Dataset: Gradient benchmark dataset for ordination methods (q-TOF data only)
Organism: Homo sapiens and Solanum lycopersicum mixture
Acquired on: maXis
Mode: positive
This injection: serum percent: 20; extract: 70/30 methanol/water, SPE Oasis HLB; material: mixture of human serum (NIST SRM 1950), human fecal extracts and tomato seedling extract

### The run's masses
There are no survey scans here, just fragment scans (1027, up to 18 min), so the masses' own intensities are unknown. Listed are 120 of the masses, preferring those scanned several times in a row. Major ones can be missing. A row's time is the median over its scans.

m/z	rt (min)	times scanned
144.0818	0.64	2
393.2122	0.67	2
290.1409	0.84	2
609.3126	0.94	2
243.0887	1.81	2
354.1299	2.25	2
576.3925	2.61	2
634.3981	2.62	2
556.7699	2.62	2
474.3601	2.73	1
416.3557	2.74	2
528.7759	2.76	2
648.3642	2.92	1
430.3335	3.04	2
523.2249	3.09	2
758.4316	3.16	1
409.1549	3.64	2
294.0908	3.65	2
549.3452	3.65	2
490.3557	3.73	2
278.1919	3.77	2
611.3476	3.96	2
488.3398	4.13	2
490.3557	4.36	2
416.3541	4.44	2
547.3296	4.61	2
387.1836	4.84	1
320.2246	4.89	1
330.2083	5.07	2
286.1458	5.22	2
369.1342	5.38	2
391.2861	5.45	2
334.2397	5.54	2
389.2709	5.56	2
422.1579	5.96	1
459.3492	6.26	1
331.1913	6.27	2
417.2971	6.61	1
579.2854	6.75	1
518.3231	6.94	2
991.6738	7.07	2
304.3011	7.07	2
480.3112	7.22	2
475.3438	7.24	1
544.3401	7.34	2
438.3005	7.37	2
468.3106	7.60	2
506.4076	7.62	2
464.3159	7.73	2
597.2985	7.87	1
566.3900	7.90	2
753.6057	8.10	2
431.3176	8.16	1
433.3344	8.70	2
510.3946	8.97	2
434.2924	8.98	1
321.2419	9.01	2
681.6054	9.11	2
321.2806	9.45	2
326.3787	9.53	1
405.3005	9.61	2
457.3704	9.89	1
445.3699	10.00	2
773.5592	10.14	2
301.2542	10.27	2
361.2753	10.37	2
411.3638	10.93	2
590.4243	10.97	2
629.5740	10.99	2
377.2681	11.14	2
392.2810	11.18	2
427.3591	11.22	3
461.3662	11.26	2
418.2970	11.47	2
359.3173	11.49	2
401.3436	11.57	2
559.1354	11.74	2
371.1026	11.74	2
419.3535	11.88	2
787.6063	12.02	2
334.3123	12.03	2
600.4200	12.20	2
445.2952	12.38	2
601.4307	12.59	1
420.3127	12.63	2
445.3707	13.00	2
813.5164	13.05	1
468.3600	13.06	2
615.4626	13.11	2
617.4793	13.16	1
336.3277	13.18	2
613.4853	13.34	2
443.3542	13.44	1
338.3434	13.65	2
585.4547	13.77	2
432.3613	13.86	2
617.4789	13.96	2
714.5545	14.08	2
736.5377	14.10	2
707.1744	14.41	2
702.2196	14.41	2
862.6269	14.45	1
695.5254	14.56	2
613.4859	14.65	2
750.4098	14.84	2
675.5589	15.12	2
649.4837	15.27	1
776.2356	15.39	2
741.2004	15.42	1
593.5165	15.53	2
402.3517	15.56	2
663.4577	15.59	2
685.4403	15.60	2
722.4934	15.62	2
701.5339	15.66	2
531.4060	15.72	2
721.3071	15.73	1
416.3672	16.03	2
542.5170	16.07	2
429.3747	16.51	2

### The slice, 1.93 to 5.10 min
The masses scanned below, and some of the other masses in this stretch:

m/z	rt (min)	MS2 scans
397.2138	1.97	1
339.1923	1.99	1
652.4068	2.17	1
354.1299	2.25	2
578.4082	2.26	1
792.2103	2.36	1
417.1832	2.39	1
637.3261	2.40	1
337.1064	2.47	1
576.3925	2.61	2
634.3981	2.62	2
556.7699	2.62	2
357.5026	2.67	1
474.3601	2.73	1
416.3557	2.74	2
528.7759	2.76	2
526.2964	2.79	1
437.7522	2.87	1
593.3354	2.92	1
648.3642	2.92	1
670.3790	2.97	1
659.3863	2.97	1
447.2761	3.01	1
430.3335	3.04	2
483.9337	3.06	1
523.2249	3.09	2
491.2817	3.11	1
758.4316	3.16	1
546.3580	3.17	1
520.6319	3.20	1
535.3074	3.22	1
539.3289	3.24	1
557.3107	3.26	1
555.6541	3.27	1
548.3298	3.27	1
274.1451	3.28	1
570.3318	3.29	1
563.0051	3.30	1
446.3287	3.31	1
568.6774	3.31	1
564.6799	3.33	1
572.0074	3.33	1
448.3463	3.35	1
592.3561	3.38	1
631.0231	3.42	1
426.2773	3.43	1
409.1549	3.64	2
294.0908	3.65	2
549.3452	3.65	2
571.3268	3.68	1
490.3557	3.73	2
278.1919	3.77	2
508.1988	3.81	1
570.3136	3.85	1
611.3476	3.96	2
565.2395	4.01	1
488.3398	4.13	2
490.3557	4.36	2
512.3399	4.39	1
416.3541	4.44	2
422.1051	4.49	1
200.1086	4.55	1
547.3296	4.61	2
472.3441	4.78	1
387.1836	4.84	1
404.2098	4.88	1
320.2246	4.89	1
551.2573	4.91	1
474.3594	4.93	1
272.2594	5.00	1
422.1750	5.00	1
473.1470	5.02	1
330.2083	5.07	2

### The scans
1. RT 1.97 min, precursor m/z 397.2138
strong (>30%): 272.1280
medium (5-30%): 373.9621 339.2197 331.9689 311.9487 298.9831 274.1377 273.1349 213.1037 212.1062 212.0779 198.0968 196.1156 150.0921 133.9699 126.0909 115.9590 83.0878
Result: Best ion formula, uncertain: C23H29N2O4+. (p = 0.54).
Peaks: 126.0909 = C7H12NO+ | 150.0921 = C9H12NO+ | 212.1062 = C14H14NO+ | 213.1037 = C13H13N2O+ | 272.1280 = C16H18NO3+

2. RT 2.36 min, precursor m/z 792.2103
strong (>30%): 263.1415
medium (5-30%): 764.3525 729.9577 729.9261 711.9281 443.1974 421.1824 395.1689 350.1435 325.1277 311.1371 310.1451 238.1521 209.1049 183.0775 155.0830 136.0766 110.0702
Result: By mass alone: 136.0766 C8H10NO+.

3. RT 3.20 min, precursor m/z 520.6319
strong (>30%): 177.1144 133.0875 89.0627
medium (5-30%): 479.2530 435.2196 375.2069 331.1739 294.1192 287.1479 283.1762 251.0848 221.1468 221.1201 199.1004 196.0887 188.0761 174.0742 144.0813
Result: By mass alone: 144.0813 C10H10N+.

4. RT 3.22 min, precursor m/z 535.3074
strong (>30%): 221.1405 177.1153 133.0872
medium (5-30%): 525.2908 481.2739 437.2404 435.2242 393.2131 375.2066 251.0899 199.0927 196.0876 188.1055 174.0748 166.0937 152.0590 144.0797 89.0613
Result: Losses from the precursor: 3 H2O to 481.2739. By mass alone: 133.0872 C6H13O3+. Commonly read as 133.0872 (polyethylene glycol unit), though other structures fit.

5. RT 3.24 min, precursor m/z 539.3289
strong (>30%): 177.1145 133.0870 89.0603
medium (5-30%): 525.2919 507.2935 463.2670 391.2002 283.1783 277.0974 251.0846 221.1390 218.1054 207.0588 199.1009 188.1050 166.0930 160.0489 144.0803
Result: By mass alone: 144.0803 C10H10N+, 133.0870 C6H13O3+, 89.0603 C4H9O2+. Commonly read as 133.0870 (polyethylene glycol unit), 89.0603 (polyethylene glycol unit), though other structures fit.

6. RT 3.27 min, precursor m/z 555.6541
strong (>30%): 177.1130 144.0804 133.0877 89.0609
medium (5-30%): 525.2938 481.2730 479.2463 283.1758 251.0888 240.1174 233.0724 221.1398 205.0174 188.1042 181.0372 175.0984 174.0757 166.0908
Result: By mass alone: 144.0804 C10H10N+, 89.0609 C4H9O2+. Commonly read as 89.0609 (polyethylene glycol unit), though other structures fit.

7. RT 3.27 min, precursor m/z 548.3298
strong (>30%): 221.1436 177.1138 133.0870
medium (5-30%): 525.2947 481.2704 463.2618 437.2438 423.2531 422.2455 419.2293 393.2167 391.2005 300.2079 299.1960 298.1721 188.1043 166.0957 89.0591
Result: By mass alone: 133.0870 C6H13O3+, 89.0591 C4H9O2+. Commonly read as 133.0870 (polyethylene glycol unit), 89.0591 (polyethylene glycol unit), though other structures fit.

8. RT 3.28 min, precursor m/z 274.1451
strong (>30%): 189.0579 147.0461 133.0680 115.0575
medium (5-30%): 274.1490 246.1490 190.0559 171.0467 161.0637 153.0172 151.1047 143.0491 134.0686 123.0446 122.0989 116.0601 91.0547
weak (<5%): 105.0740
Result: Best ion formula, uncertain: C16H20NO3+. A better scan would help confirm this. Much of the strong signal is not assigned to this ion.

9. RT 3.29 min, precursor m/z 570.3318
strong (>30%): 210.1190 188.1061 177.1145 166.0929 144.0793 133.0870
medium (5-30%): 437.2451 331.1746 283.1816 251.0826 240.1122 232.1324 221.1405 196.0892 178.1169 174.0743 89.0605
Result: By mass alone: 133.0870 C6H13O3+, 89.0605 C4H9O2+. Commonly read as 133.0870 (polyethylene glycol unit), 89.0605 (polyethylene glycol unit), though other structures fit.

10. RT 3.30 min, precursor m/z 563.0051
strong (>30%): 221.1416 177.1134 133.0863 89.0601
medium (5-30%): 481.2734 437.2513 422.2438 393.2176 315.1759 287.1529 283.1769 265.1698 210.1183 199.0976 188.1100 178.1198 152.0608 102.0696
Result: By mass alone: 133.0863 C6H13O3+, 89.0601 C4H9O2+. Commonly read as 133.0863 (polyethylene glycol unit), 89.0601 (polyethylene glycol unit), though other structures fit.

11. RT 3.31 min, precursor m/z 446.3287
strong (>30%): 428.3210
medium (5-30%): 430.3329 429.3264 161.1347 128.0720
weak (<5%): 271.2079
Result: The ion is C27H44NO4+. A better scan would help confirm this.

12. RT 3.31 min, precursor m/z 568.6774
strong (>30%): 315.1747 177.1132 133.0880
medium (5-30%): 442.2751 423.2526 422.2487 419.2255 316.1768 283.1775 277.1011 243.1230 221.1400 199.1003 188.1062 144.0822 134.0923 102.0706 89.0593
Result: By mass alone: 89.0593 C4H9O2+. Commonly read as 89.0593 (polyethylene glycol unit), though other structures fit.

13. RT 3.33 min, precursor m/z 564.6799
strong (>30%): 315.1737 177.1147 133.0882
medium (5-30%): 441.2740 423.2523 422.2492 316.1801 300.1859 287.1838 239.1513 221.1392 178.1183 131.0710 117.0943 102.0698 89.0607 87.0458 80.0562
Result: By mass alone: 131.0710 C6H11O3+, 89.0607 C4H9O2+. Commonly read as 89.0607 (polyethylene glycol unit), though other structures fit.

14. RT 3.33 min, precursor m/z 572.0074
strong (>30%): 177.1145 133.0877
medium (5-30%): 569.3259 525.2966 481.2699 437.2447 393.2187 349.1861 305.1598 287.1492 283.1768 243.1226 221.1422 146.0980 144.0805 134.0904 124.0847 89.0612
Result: By mass alone: 144.0805 C10H10N+.

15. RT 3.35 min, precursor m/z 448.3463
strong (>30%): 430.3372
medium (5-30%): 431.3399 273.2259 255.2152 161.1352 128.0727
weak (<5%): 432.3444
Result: The ion is C27H46NO4+. A better scan would help confirm this.

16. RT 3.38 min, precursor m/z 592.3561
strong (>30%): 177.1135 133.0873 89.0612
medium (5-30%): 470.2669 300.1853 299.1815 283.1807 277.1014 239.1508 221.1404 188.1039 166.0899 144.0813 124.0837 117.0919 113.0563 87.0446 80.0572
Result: By mass alone: 144.0813 C10H10N+, 117.0919 C6H13O2+, 87.0446 C4H7O2+.

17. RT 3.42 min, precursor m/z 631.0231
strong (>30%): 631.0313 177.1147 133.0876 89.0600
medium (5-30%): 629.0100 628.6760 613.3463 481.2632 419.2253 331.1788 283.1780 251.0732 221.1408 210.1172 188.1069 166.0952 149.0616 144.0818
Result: By mass alone: 144.0818 C10H10N+, 89.0600 C4H9O2+. Commonly read as 89.0600 (polyethylene glycol unit), though other structures fit.

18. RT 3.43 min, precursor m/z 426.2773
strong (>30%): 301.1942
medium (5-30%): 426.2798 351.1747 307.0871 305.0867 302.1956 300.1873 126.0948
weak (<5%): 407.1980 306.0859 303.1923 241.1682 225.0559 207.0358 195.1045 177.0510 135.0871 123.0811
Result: Best ion formula, uncertain: C25H36N3O3+. A better scan would help confirm this. (p = 0.75).
Peaks: 123.0811 = C8H11O+ | 225.0559 = C14H9O3+ | 301.1942 = C23H25+ | 426.2798 = C25H36N3O3+ (precursor)

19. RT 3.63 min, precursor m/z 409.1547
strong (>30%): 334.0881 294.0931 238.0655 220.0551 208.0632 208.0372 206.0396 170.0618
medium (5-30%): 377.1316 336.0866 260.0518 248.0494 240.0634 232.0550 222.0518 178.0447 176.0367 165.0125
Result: C20H25ClN2O5, [M+H]+, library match (level 2). SMILES CCOC(O)=C1C(COCCN)=NC(C)=C(C(=O)OC)C1c1ccccc1Cl.
Peaks: 170.0618 = C8H11ClN2+• | 208.0372 = C7H11ClNO4+ | 208.0632 = C13H8N2O+• | 222.0518 = C11H10O5+• | 240.0634 = C8H15ClNO5+ | 294.0931 = C18H15ClN2+•

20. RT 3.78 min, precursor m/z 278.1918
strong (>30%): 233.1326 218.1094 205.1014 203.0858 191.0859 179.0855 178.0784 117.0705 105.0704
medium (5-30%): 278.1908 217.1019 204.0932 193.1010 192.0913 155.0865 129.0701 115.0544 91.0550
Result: [M+H]+, C20H23N, CN(C)CCC=C1c2ccccc2CCc2ccccc21, Amitriptyline [level 2]. Class: Benzenoids / Dibenzocycloheptenes.
Peaks: 91.0550 = C7H7+ benzyl/tropylium | 105.0704 = C8H9+ | 115.0544 = C9H7+ | 117.0705 = C9H9+ | 129.0701 = C10H9+ | 155.0865 = C12H11+ | 178.0784 = C14H10+• | 179.0855 = C14H11+ | 191.0859 = C15H11+ | 193.1010 = C15H13+ | 204.0932 = C16H12+• | 205.1014 = C16H13+ (piece *C=C1c2ccccc2CCc2ccccc21) | 218.1094 = C17H14+• | 233.1326 = C18H17+ | 278.1908 = C20H24N+ (precursor)

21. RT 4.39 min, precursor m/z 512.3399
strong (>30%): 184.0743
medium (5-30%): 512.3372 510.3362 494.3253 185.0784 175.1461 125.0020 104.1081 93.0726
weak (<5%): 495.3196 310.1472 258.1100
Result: Ion C24H51NO8P+, likely [M+H]+ of C24H50NO8P; structure open. (p = 0.90). Class: Glycerophospholipids.
Peaks: 104.1081 = C5H14NO+ | 184.0743 = C5H15NO4P+ | 258.1100 = C8H21NO6P+ | 494.3253 = C24H49NO7P+ | 512.3372 = C24H51NO8P+ (precursor)

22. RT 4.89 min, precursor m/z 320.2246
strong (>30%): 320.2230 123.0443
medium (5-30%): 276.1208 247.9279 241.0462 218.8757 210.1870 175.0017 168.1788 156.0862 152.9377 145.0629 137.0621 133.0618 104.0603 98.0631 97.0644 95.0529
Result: Best ion formula, uncertain: C19H30NO3+.

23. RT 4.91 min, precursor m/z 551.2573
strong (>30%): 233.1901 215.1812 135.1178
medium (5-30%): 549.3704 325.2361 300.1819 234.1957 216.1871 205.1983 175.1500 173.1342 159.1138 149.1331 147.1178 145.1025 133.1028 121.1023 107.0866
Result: Tentatively the lipid SQMG 16:3 (C25H42O11S, [M+H]+). (p = 0.82).
Peaks: 107.0866 = C8H11+ | 121.1023 = C9H13+ | 135.1178 = C10H15+ | 145.1025 = C11H13+ | 147.1178 = C11H15+ | 149.1331 = C11H17+ | 215.1812 = C16H23+ | 233.1901 = C16H25O+

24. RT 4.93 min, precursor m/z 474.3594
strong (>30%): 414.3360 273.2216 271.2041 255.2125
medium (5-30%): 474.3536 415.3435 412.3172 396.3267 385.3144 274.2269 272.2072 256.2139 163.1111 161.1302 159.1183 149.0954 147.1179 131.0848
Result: Best ion formula, uncertain: C29H48NO4+. A better scan would help confirm this. (p = 0.78).
Peaks: 147.1179 = C11H15+ | 163.1111 = C11H15O+ | 255.2125 = C19H27+ | 273.2216 = C19H29O+ | 396.3267 = C27H42NO+ | 414.3360 = C27H44NO2+ | 415.3435 = C27H45NO2+•

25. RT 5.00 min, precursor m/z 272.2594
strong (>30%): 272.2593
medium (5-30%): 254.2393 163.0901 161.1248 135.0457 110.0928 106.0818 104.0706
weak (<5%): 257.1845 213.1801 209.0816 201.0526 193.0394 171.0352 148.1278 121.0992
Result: Best ion formula, uncertain: C16H34NO2+.

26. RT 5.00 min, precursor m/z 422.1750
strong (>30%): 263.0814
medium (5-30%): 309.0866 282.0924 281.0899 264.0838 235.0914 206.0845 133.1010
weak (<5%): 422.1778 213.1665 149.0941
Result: Ion C23H24N3O5+, likely [M+H]+ of C23H23N3O5; structure open. (p = 0.87).
Ranked candidates for C23H23N3O5 [M+H]+: CC(C)CC(NC(=O)c1cc2c([nH]c3ccccc32)c(-c2ccc(CO)o2)n1)C(=O)O (in silico) 0.11 | CCC(C)C(NC(=O)c1cc2c([nH]c3ccccc32)c(-c2ccc(CO)o2)n1)C(=O)O (in silico) 0.08 | other 0.81
Peaks: 133.1010 = C10H13+ | 263.0814 = C16H11N2O2+ | 309.0866 = C17H13N2O4+

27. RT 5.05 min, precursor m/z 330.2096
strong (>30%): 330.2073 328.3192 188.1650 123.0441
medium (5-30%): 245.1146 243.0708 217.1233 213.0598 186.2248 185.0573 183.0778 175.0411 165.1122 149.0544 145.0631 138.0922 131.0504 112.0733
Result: Best ion formula, uncertain: C20H28NO3+. A better scan would help confirm this.

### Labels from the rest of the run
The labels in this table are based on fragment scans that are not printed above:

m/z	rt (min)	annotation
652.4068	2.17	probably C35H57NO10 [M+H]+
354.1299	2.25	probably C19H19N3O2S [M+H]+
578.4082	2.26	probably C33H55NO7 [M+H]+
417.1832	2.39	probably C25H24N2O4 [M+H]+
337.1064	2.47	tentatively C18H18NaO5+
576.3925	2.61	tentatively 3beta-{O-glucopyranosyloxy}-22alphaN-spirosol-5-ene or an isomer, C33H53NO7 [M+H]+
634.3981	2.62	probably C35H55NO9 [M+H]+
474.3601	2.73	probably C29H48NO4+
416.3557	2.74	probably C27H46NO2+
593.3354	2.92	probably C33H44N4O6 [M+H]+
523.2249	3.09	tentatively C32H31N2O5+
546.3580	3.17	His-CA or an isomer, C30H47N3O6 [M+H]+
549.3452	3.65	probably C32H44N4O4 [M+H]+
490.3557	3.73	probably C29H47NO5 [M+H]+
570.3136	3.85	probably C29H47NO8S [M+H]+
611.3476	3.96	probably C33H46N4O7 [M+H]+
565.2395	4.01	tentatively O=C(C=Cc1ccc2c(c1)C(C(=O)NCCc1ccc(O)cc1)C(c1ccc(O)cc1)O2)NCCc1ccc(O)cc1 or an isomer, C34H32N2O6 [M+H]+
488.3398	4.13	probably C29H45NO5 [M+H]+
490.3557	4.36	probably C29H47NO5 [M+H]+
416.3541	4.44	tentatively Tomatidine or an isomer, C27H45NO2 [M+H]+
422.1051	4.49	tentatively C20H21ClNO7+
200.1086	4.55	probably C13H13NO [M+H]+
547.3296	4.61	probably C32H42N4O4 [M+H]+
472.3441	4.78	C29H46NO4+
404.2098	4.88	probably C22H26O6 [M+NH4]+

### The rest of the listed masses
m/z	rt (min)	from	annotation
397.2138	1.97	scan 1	tentatively C23H29N2O4+
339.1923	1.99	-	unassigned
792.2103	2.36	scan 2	unassigned
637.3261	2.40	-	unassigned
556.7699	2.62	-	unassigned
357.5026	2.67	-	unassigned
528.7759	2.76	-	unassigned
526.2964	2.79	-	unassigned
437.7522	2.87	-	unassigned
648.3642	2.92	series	likely an ethoxylated polymer, in a series with steps of C2H4O
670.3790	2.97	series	likely an ethoxylated polymer, in a series with steps of C2H4O
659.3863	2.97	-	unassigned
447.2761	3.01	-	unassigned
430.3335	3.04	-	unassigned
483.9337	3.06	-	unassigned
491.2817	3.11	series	likely an ethoxylated polymer, in a series with steps of C2H4O
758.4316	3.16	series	likely an ethoxylated polymer, in a series with steps of C2H4O
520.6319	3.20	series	likely an ethoxylated polymer, in a series with steps of C2H4O
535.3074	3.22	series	likely an ethoxylated polymer, in a series with steps of C2H4O
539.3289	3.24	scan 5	unassigned
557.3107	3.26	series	likely an ethoxylated polymer, in a series with steps of C2H4O
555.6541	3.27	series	likely an ethoxylated polymer, in a series with steps of C2H4O
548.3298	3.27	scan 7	unassigned
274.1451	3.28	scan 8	tentatively C16H20NO3+ (the spectrum may be mixed)
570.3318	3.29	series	likely an ethoxylated polymer, in a series with steps of C2H4O
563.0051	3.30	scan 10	unassigned
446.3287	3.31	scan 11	probably C27H44NO4+
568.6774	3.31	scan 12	unassigned
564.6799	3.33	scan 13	unassigned
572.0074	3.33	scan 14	unassigned
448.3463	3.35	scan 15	probably C27H46NO4+
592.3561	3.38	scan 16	unassigned
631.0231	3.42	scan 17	unassigned
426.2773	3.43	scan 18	tentatively C25H36N3O3+
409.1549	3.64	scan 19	putatively CCOC(O)=C1C(COCCN)=NC(C)=C(C(=O)OC)C1c1ccccc1Cl, C20H25ClN2O5 [M+H]+
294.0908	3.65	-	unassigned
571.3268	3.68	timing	probably [M+Na]+ of the molecule that gives 549.3452 (C32H44N4O4)
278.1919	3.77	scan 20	putatively Amitriptyline, C20H23N [M+H]+
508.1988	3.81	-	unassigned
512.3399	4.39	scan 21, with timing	probably C24H50NO8P [M+H]+, though it may just be [M+Na]+ of the molecule that gives 490.3557 (C29H47NO5)
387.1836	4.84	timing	probably [M+H]+ of the molecule that gives 404.2098 (C22H26O6)
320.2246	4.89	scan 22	tentatively C19H30NO3+
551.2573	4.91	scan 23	tentatively SQMG 16:3, C25H42O11S [M+H]+
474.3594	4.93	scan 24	tentatively C29H48NO4+
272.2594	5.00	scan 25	tentatively C16H34NO2+
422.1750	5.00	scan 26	probably C23H23N3O5 [M+H]+
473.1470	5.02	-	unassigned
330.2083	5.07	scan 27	tentatively C20H28NO3+

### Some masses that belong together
- At 3.65 min, 2 masses probably come from one molecule, C32H44N4O4: 549.3452 [M+H]+ and 571.3268 [M+Na]+.
- At 4.88 min, 2 masses probably come from one molecule, C22H26O6: 404.2098 [M+NH4]+ and 387.1836 [M+H]+.